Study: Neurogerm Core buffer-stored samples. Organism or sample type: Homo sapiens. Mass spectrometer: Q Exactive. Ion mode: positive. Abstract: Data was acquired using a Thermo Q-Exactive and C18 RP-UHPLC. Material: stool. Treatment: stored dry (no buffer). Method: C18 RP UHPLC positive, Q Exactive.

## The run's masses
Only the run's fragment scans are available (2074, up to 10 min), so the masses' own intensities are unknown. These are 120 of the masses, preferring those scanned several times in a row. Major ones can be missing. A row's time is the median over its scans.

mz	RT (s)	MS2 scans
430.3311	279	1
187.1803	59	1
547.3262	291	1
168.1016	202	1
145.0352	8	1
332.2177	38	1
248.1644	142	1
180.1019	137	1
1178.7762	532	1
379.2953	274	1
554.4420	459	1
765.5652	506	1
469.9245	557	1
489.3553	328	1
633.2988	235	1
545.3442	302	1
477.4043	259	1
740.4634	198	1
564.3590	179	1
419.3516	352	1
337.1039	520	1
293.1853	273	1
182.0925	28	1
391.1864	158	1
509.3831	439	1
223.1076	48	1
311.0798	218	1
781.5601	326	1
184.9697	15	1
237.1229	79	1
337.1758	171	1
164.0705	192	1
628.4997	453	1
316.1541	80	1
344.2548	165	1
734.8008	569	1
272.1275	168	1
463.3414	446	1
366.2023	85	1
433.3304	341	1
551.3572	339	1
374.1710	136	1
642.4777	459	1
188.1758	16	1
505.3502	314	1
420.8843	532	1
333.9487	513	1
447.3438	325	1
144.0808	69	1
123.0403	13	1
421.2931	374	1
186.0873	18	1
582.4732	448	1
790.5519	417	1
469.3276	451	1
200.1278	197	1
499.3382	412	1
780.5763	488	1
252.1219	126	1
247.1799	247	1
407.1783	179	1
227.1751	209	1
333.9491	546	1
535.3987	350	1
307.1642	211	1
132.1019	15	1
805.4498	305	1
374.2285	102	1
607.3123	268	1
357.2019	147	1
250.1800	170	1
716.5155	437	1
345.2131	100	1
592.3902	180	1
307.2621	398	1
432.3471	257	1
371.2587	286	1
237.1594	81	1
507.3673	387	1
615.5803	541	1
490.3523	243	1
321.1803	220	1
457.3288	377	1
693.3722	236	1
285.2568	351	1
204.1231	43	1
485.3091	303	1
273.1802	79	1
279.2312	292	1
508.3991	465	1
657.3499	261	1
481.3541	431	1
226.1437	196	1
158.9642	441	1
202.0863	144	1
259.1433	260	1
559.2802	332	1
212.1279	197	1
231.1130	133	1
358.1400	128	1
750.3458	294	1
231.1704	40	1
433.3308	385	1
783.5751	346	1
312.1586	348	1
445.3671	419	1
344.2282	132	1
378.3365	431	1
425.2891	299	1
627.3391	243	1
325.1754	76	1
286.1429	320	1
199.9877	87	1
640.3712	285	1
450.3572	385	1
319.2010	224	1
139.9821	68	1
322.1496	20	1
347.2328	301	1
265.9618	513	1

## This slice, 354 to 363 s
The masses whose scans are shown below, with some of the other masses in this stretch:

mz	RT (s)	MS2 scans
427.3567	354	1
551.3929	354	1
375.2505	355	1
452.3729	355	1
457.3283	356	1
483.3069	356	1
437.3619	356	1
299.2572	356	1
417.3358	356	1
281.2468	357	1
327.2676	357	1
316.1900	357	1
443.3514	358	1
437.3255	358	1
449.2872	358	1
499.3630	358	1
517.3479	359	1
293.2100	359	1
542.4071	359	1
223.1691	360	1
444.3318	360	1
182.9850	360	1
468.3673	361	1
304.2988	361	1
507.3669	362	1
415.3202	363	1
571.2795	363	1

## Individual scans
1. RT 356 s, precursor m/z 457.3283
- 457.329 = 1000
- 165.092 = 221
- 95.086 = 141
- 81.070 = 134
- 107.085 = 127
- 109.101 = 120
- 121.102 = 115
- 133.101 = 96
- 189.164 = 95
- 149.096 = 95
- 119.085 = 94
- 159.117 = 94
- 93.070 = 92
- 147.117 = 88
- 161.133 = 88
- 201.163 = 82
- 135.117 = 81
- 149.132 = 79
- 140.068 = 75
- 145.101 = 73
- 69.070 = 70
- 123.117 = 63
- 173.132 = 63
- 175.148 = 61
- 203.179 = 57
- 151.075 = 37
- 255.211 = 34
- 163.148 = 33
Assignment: Low-mass fragments fit 173.132 C13H17+, 165.092 C10H13O2+, 163.148 C12H19+, 161.133 C12H17+, 159.117 C12H15+, 149.132 C11H17+, 149.096 C10H13O+, 147.117 C11H15+, 145.101 C11H13+, 135.117 C10H15+, 133.101 C10H13+, 123.117 C9H15+, 121.102 C9H13+, 119.085 C9H11+, 109.101 C8H13+, 107.085 C8H11+, 95.086 C7H11+, 93.070 C7H9+, 81.070 C6H9+, 69.070 C5H9+. Ranked ion formulas (unconfirmed): C24H45N2O6+, score 0.30.

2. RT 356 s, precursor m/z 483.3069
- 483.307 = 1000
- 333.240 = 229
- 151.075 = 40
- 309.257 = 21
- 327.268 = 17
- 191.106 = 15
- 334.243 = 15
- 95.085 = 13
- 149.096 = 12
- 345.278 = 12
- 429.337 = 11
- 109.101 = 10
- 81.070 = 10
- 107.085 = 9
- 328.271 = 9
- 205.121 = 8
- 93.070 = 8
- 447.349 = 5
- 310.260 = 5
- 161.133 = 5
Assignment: Best ion formula, uncertain: C28H44NaO5+. (p = 0.73).
Peaks: 81.070: C6H9+; 95.085: C7H11+; 107.085: C8H11+; 109.101: C8H13+; 149.096: C10H13O+; 151.075: C9H11O2+; 191.106: C12H15O2+; 309.257: C23H33+; 327.268: C23H35O+; 333.240: C19H34NaO3+; 345.278: C23H37O2+; 483.307: precursor

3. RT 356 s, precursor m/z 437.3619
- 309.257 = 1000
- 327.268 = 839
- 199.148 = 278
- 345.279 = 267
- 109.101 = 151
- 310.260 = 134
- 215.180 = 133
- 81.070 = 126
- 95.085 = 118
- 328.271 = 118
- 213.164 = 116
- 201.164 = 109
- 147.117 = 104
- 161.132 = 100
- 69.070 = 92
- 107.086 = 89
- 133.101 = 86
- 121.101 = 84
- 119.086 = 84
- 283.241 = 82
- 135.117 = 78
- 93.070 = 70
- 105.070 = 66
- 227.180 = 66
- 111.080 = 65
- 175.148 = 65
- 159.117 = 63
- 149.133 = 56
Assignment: C27H49O4+; most likely C27H48O4 as [M+H]+. No structure assigned. Some main peaks are unassigned, so the spectrum may be mixed.

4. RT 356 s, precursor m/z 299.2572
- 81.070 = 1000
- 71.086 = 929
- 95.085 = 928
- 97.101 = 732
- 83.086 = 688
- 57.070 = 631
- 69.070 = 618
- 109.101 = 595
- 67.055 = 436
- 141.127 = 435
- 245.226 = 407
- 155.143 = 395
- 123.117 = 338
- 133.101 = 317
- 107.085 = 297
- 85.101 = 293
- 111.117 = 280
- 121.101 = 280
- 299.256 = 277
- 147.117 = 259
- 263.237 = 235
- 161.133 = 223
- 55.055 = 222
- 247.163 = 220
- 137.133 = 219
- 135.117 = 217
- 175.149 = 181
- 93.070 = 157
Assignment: Composition C18H35O3+; not identified further. (p = 1.00). Likely class: Fatty Acyls.
Peaks: 55.055: C4H7+; 57.070: C4H9+; 67.055: C5H7+; 69.070: C5H9+; 71.086: C5H11+; 81.070: C6H9+; 83.086: C6H11+; 85.101: C6H13+; 93.070: C7H9+; 95.085: C7H11+; 97.101: C7H13+; 107.085: C8H11+; 109.101: C8H13+; 111.117: C8H15+; 121.101: C9H13+; 123.117: C9H15+; 133.101: C10H13+; 135.117: C10H15+; 137.133: C10H17+; 141.127: C9H17O+; 147.117: C11H15+; 155.143: C10H19O+; 161.133: C12H17+; 245.226: C18H29+ (3 H2O lost); 263.237: C18H31O+ (2 H2O lost); 299.256: precursor

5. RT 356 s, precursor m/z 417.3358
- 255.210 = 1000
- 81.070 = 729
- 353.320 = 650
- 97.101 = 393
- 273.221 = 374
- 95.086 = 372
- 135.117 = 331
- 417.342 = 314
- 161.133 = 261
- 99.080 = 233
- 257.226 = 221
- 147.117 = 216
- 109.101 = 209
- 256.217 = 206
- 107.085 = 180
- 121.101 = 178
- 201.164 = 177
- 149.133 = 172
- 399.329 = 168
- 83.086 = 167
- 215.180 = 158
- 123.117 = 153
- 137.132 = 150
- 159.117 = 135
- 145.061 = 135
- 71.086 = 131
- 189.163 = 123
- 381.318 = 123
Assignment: Composition C27H45O3+; not identified further. (p = 1.00). Likely class: Steroids and steroid derivatives.
Possible structures for C27H44O3 [M+H]+ (probability): CC(C=O)CCC1OC2CC3C4CCC5CC(O)CCC5(C)C4CCC3(C)C2C1C, p=0.06; CC(C)CC=CC(C(=O)O)C1CCC2C3CCC4CC(O)CCC4(C)C3CCC12C (in silico), p=0.04; none of these, p=0.90
Peaks: 71.086: C5H11+; 81.070: C6H9+; 83.086: C6H11+; 95.086: C7H11+; 97.101: C7H13+; 99.080: C6H11O+; 107.085: C8H11+; 109.101: C8H13+; 121.101: C9H13+; 123.117: C9H15+; 135.117: C10H15+; 137.132: C10H17+; 147.117: C11H15+; 149.133: C11H17+; 159.117: C12H15+; 161.133: C12H17+; 189.163: C14H21+; 201.164: C15H21+; 215.180: C16H23+; 255.210: C19H27+; 257.226: C19H29+; 273.221: C19H29O+; 353.320: C26H41+ (CH2O2 + H2O lost)

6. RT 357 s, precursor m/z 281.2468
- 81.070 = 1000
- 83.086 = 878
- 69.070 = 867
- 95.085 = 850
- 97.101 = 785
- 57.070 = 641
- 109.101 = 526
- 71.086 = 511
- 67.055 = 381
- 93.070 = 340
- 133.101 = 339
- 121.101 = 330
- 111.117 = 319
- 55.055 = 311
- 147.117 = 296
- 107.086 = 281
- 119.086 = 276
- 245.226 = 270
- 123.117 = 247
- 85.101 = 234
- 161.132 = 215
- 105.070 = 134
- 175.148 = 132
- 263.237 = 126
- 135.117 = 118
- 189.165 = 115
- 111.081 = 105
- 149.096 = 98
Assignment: Composition C18H33O2+; not identified further. (p = 1.00). Likely class: Fatty Acyls.
Peaks: 55.055: C4H7+; 57.070: C4H9+; 67.055: C5H7+; 69.070: C5H9+; 71.086: C5H11+; 81.070: C6H9+; 83.086: C6H11+; 85.101: C6H13+; 93.070: C7H9+; 95.085: C7H11+; 97.101: C7H13+; 105.070: C8H9+; 107.086: C8H11+; 109.101: C8H13+; 111.081: C7H11O+; 111.117: C8H15+; 119.086: C9H11+; 121.101: C9H13+; 123.117: C9H15+; 133.101: C10H13+; 135.117: C10H15+; 147.117: C11H15+; 149.096: C10H13O+; 245.226: C18H29+ (2 H2O lost); 263.237: C18H31O+ (H2O lost)

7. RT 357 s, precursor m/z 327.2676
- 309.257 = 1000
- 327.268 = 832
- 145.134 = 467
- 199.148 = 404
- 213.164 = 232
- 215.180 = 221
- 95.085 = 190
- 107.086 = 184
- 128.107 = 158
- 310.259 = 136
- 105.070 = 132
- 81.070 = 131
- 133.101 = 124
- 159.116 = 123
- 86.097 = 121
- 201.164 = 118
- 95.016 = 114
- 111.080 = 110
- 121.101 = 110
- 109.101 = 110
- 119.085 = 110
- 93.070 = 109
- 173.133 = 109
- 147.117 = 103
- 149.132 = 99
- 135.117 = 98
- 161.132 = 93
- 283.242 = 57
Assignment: Neutral losses: H2O to 309.257. Low-mass fragments fit 173.133 C13H17+, 161.132 C12H17+, 159.116 C12H15+, 149.132 C11H17+, 147.117 C11H15+, 135.117 C10H15+, 133.101 C10H13+, 121.101 C9H13+, 119.085 C9H11+, 109.101 C8H13+, 107.086 C8H11+, 105.070 C8H9+, 95.085 C7H11+, 93.070 C7H9+, 86.097 C5H12N+, 81.070 C6H9+.

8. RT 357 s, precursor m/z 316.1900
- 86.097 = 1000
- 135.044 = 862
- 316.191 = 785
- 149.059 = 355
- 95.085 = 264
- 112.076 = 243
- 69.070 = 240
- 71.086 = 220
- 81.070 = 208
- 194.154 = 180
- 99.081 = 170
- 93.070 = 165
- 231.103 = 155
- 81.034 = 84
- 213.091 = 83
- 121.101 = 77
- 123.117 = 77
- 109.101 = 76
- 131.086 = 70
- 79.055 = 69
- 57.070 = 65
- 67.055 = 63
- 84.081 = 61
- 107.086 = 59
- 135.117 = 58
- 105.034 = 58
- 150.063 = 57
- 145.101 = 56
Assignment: Likely piperettine, O=C(CCCCC=Cc1ccc2c(c1)OCO2)N1CCCCC1 (C19H25NO3, [M+H]+). (p = 0.74). Likely class: Benzodioxoles.
Possible structures for C19H25NO3 [M+H]+ (probability): piperettine, O=C(CCCCC=Cc1ccc2c(c1)OCO2)N1CCCCC1, p=0.74; none of these, p=0.26
Peaks: 57.070: C4H9+; 67.055: C5H7+; 69.070: C5H9+; 71.086: C5H11+; 79.055: C6H7+; 81.034: C5H5O+; 81.070: C6H9+; 84.081: C5H10N+ tetrahydropyridinium (piperidine type); 86.097: C5H12N+; 93.070: C7H9+; 95.085: C7H11+; 99.081: C6H11O+; 105.034: C7H5O+; 107.086: C8H11+; 109.101: C8H13+; 112.076: C6H10NO+; 121.101: C9H13+; 123.117: C9H15+; 131.086: C10H11+; 135.044: C8H7O2+; 135.117: C10H15+; 145.101: C11H13+; 149.059: C9H9O2+; 194.154: C12H20NO+; 213.091: C14H13O2+; 231.103: C14H15O3+ (C5H11N lost); 316.191: precursor

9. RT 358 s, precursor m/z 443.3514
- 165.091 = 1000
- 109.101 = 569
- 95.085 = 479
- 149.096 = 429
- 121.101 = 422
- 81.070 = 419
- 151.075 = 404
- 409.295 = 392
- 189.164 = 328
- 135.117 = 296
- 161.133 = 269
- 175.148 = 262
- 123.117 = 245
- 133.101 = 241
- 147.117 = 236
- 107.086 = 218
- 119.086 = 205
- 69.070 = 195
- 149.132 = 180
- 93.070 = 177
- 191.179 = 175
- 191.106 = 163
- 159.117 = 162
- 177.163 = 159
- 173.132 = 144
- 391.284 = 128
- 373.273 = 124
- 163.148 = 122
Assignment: Composition C29H47O3+; not identified further. (p = 0.99).
Peaks: 69.070: C5H9+; 81.070: C6H9+; 93.070: C7H9+; 95.085: C7H11+; 107.086: C8H11+; 109.101: C8H13+; 119.086: C9H11+; 121.101: C9H13+; 123.117: C9H15+; 133.101: C10H13+; 135.117: C10H15+; 147.117: C11H15+; 149.096: C10H13O+; 149.132: C11H17+; 151.075: C9H11O2+; 159.117: C12H15+; 161.133: C12H17+; 163.148: C12H19+; 165.091: C10H13O2+; 173.132: C13H17+; 175.148: C13H19+; 177.163: C13H21+; 189.164: C14H21+; 191.106: C12H15O2+; 191.179: C14H23+; 373.273: C24H37O3+ (C5H10 lost)

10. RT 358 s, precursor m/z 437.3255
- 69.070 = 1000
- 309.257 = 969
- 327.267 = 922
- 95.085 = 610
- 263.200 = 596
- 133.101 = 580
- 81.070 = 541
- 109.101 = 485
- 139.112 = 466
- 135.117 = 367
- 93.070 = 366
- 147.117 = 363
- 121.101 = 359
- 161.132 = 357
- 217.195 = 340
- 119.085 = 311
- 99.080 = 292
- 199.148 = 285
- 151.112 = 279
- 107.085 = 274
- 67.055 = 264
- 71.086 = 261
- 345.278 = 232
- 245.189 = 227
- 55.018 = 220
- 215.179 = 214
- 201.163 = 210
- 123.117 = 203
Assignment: Best ion formula, uncertain: C26H45O5+. (p = 0.81).
Peaks: 55.018: C3H3O+; 67.055: C5H7+; 69.070: C5H9+; 71.086: C5H11+; 81.070: C6H9+; 93.070: C7H9+; 95.085: C7H11+; 99.080: C6H11O+; 107.085: C8H11+; 109.101: C8H13+; 119.085: C9H11+; 121.101: C9H13+; 123.117: C9H15+; 133.101: C10H13+; 135.117: C10H15+; 139.112: C9H15O+; 147.117: C11H15+; 151.112: C10H15O+; 161.132: C12H17+; 199.148: C15H19+; 201.163: C15H21+; 215.179: C16H23+; 217.195: C16H25+; 245.189: C17H25O+; 263.200: C17H27O2+; 309.257: C23H33+; 327.267: C23H35O+; 345.278: C23H37O2+ (C3H8O3 lost)

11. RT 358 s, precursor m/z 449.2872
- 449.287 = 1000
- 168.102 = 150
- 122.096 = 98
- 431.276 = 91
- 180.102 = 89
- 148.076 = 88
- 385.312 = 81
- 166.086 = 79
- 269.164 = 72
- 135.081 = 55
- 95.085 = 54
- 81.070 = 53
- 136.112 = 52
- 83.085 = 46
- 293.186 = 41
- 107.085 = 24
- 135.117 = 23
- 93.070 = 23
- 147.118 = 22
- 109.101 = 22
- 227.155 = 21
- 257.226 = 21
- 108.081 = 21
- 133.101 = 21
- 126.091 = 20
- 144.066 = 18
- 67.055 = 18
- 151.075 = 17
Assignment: Neutral losses: H2O to 431.276. Low-mass fragments fit 147.118 C11H15+, 144.066 C6H10NO3+, 136.112 C9H14N+, 135.117 C10H15+, 135.081 C9H11O+, 133.101 C10H13+, 126.091 C7H12NO+, 122.096 C8H12N+, 109.101 C8H13+, 108.081 C7H10N+, 107.085 C8H11+, 95.085 C7H11+, 93.070 C7H9+, 83.085 C6H11+, 81.070 C6H9+, 67.055 C5H7+.

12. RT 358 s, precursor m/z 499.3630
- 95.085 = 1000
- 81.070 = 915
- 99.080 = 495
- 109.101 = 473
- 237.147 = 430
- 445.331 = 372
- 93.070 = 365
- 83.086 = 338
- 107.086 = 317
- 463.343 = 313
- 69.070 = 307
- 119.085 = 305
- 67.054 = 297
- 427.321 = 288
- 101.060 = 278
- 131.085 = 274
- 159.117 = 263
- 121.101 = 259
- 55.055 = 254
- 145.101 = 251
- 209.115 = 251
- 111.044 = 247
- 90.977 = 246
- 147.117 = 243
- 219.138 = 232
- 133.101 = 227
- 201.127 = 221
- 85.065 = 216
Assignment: Neutral losses: 2 H2O to 463.343, 3 H2O to 445.331. Ranked ion formulas (unconfirmed): C28H51O7+, score 0.83. Top candidate: [M+H]+ of C28H50O7. Assuming C28H51O7+: assigned ions: 463.343 C28H47O5+, 445.331 C28H45O4+, 427.321 C28H43O3+, 237.147 C14H21O3+, 219.138 C14H19O2+, 201.127 C14H17O+, 159.117 C12H15+, 147.117 C11H15+, 145.101 C11H13+, 133.101 C10H13+, 131.085 C10H11+, 121.101 C9H13+, 119.085 C9H11+, 111.044 C6H7O2+, 109.101 C8H13+, 107.086 C8H11+, 101.060 C5H9O2+, 99.080 C6H11O+, 95.085 C7H11+, 93.070 C7H9+, 85.065 C5H9O+, 83.086 C6H11+, 81.070 C6H9+, 69.070 C5H9+, 67.054 C5H7+, 55.055 C4H7+. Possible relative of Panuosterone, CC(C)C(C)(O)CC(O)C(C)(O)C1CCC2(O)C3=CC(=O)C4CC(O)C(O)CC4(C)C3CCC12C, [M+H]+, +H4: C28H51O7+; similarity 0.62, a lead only.

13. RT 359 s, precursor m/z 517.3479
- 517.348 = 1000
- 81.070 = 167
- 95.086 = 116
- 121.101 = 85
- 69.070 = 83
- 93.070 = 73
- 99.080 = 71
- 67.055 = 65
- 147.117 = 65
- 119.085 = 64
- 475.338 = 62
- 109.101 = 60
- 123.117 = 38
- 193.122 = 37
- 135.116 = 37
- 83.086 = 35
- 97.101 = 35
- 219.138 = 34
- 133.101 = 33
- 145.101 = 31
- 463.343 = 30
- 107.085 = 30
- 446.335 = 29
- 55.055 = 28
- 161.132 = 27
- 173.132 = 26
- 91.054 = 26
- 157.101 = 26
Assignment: Neutral losses: C2H2O to 475.338. Low-mass fragments fit 173.132 C13H17+, 161.132 C12H17+, 157.101 C12H13+, 147.117 C11H15+, 145.101 C11H13+, 135.116 C10H15+, 133.101 C10H13+, 123.117 C9H15+, 121.101 C9H13+, 119.085 C9H11+, 109.101 C8H13+, 107.085 C8H11+, 97.101 C7H13+, 95.086 C7H11+, 93.070 C7H9+, 91.054 C7H7+, 83.086 C6H11+, 81.070 C6H9+, 69.070 C5H9+, 67.055 C5H7+, 55.055 C4H7+. Commonly read as 91.054 (benzyl or tropylium), though other structures fit. Ranked ion formulas (unconfirmed): C26H49N2O8+, score 0.41.

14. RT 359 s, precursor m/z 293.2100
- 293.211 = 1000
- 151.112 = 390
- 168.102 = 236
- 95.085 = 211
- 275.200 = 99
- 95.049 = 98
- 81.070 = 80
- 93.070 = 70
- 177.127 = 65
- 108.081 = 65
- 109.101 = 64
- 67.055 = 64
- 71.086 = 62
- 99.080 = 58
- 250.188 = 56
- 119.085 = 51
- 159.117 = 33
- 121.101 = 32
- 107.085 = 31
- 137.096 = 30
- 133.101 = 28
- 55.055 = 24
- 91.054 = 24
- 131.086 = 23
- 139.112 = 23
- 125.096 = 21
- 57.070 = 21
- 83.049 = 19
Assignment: Composition C18H29O3+; not identified further. This scan alone may not settle the call. (p = 0.94).
Peaks: 55.055: C4H7+; 57.070: C4H9+; 67.055: C5H7+; 71.086: C5H11+; 81.070: C6H9+; 83.049: C5H7O+; 91.054: C7H7+; 93.070: C7H9+; 95.049: C6H7O+; 95.085: C7H11+; 99.080: C6H11O+; 107.085: C8H11+; 109.101: C8H13+; 119.085: C9H11+; 121.101: C9H13+; 125.096: C8H13O+; 131.086: C10H11+; 133.101: C10H13+; 137.096: C9H13O+; 139.112: C9H15O+; 151.112: C10H15O+; 159.117: C12H15+; 177.127: C12H17O+; 275.200: C18H27O2+ (H2O lost); 293.211: precursor

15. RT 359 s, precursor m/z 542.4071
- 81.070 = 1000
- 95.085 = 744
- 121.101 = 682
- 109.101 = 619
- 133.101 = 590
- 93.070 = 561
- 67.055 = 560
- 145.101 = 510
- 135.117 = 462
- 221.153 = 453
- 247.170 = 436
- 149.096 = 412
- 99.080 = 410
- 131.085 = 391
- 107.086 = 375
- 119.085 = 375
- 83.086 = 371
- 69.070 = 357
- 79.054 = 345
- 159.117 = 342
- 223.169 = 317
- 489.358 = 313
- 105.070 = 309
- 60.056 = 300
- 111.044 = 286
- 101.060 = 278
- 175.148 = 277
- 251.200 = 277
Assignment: Best ion formula, uncertain: C30H56NO7+. This scan alone may not settle the call. (p = 0.70).
Possible structures for C30H52O7 [M+NH4]+ (probability): Cubensic acid, CCC(C)CC(C=C(C)C(O)C(C)C=CC(O)C(C)C=CC(O)C(C)C=C(C)C(O)C(C)C(=O)O)CO, p=0.08; C=CC(C=C(O)C(O)C(C)C=CC(O)C(C)CCC(O)C(C)C=C(C)C(O)C(C)C(=O)O)CC(C)CC, p=0.08; none of these, p=0.84
Peaks: 67.055: C5H7+; 69.070: C5H9+; 79.054: C6H7+; 81.070: C6H9+; 83.086: C6H11+; 93.070: C7H9+; 95.085: C7H11+; 99.080: C6H11O+; 101.060: C5H9O2+; 105.070: C8H9+; 107.086: C8H11+; 109.101: C8H13+; 111.044: C6H7O2+; 119.085: C9H11+; 121.101: C9H13+; 131.085: C10H11+; 133.101: C10H13+; 135.117: C10H15+; 145.101: C11H13+; 149.096: C10H13O+; 159.117: C12H15+; 175.148: C13H19+; 221.153: C14H21O2+; 223.169: C14H23O2+; 247.170: C16H23O2+; 251.200: C16H27O2+; 489.358: C30H49O5+ (2 H2O + NH3 lost)

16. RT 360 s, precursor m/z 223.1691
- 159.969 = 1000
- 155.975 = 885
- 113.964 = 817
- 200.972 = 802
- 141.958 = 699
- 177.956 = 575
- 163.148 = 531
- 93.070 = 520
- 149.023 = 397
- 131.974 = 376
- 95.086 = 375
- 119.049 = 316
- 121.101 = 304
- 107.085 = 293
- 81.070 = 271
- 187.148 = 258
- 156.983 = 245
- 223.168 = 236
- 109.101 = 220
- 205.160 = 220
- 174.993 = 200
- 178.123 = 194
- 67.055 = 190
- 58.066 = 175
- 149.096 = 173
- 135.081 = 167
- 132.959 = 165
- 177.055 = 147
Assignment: Best ion formula, uncertain: C14H23O2+. Some main peaks are unassigned, so the spectrum may be mixed.

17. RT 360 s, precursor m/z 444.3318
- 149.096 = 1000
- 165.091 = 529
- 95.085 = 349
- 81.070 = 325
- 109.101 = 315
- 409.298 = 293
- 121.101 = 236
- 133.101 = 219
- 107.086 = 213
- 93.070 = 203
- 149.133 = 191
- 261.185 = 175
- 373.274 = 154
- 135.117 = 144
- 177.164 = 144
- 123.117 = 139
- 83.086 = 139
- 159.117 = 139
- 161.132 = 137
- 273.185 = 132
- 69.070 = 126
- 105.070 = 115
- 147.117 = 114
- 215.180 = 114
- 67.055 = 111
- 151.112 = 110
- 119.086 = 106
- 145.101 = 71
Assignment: Tentatively CC(C)(C)CC(C)(C)c1ccc(OCCOCCOCCOCCOCCO)cc1 (C24H42O6, [M+NH4]+). (p = 0.69). Likely class: Benzene and substituted derivatives. This scan alone may not settle the call.
Possible structures for C24H42O6 [M+NH4]+ (probability): CC(C)(C)CC(C)(C)c1ccc(OCCOCCOCCOCCOCCO)cc1, p=0.69; none of these, p=0.31
Peaks: 67.055: C5H7+; 69.070: C5H9+; 81.070: C6H9+; 83.086: C6H11+; 93.070: C7H9+; 95.085: C7H11+; 105.070: C8H9+; 107.086: C8H11+; 109.101: C8H13+; 119.086: C9H11+; 121.101: C9H13+; 123.117: C9H15+; 133.101: C10H13+; 135.117: C10H15+; 145.101: C11H13+; 147.117: C11H15+; 149.096: C10H13O+; 149.133: C11H17+; 151.112: C10H15O+; 159.117: C12H15+; 161.132: C12H17+; 165.091: C10H13O2+; 177.164: C13H21+; 215.180: C16H23+; 373.274: C24H37O3+

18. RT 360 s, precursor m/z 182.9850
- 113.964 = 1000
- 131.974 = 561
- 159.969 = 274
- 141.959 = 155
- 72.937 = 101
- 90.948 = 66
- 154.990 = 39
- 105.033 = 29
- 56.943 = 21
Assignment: Likely inorganic or metal-containing ion. (p = 0.80)

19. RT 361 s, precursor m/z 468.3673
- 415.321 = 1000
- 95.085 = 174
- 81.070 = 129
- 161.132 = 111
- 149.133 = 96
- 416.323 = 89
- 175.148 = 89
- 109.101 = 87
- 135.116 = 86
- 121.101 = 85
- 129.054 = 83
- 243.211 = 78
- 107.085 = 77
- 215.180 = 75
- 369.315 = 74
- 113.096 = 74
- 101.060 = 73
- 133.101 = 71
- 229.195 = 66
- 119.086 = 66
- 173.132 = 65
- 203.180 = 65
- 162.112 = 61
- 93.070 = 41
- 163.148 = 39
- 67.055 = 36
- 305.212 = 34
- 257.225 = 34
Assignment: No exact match. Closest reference: ChenoDeoxyCholic acid, CC(CCC(=O)O)C1CCC2C3C(O)CC4CC(O)CCC4(C)C3CCC12C ([M+NH4]+ 410.3265), shifted by +58.0419 (+C3H6O). So [M+NH4]+ of C27H46O5. The formula is firmer than the structure.
Peaks: 67.055: C5H7+; 81.070: C6H9+; 93.070: C7H9+; 95.085: C7H11+; 101.060: C5H9O2+; 107.085: C8H11+; 109.101: C8H13+; 119.086: C9H11+; 121.101: C9H13+; 133.101: C10H13+; 135.116: C10H15+; 149.133: C11H17+; 161.132: C12H17+; 163.148: C12H19+; 175.148: C13H19+; 215.180: C16H23+; 229.195: C17H25+; 243.211: C18H27+; 415.321: C27H43O3+ (2 H2O + NH3 lost)

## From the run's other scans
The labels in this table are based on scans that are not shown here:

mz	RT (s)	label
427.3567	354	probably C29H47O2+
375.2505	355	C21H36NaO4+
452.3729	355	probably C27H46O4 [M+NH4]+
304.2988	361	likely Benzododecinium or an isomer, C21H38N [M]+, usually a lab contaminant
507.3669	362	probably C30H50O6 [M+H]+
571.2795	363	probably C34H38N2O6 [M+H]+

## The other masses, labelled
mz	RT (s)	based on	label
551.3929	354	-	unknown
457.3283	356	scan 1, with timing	probably [M+Na]+ of the molecule that gives 452.3729 (C27H46O4)
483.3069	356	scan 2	tentatively C28H44NaO5+
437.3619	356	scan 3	probably C27H48O4 [M+H]+ (the spectrum may be mixed)
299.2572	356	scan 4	C18H35O3+
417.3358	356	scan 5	C27H45O3+
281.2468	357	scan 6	C18H33O2+
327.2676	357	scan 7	unknown
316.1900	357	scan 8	likely piperettine, C19H25NO3 [M+H]+
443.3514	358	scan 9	C29H47O3+
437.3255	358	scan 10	tentatively C26H45O5+
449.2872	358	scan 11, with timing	probably [M+Na]+ of the molecule that gives 444.3318 (tentatively CC(C)(C)CC(C)(C)c1ccc(OCCOCCOCCOCCOCCO)cc1), usually a lab contaminant
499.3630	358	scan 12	unknown
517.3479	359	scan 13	unknown
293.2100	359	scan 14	probably C18H29O3+
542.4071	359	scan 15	tentatively C30H56NO7+
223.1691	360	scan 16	tentatively C14H23O2+ (the spectrum may be mixed)
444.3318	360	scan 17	tentatively CC(C)(C)CC(C)(C)c1ccc(OCCOCCOCCOCCOCCO)cc1, C24H42O6 [M+NH4]+, usually a lab contaminant
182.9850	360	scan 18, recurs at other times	probably an inorganic or metal-containing ion (perhaps background, or a peak's tail)
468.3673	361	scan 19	probably C27H46O5 [M+NH4]+
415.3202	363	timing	probably [M+H-2H2O]+ of the molecule that gives 468.3673 (C27H46O5)

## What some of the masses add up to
- At 355 s, 2 masses probably come from one molecule, C27H46O4: 452.3729 [M+NH4]+ and 457.3283 [M+Na]+.
- At 360 s, 2 masses probably come from one molecule, tentatively CC(C)(C)CC(C)(C)c1ccc(OCCOCCOCCOCCOCCO)cc1 (C24H42O6), usually a lab contaminant: 444.3318 [M+NH4]+ and 449.2872 [M+Na]+.
- At 361 s, 2 masses probably come from one molecule, C27H46O5: 468.3673 [M+NH4]+ and 415.3202 [M+H-2H2O]+.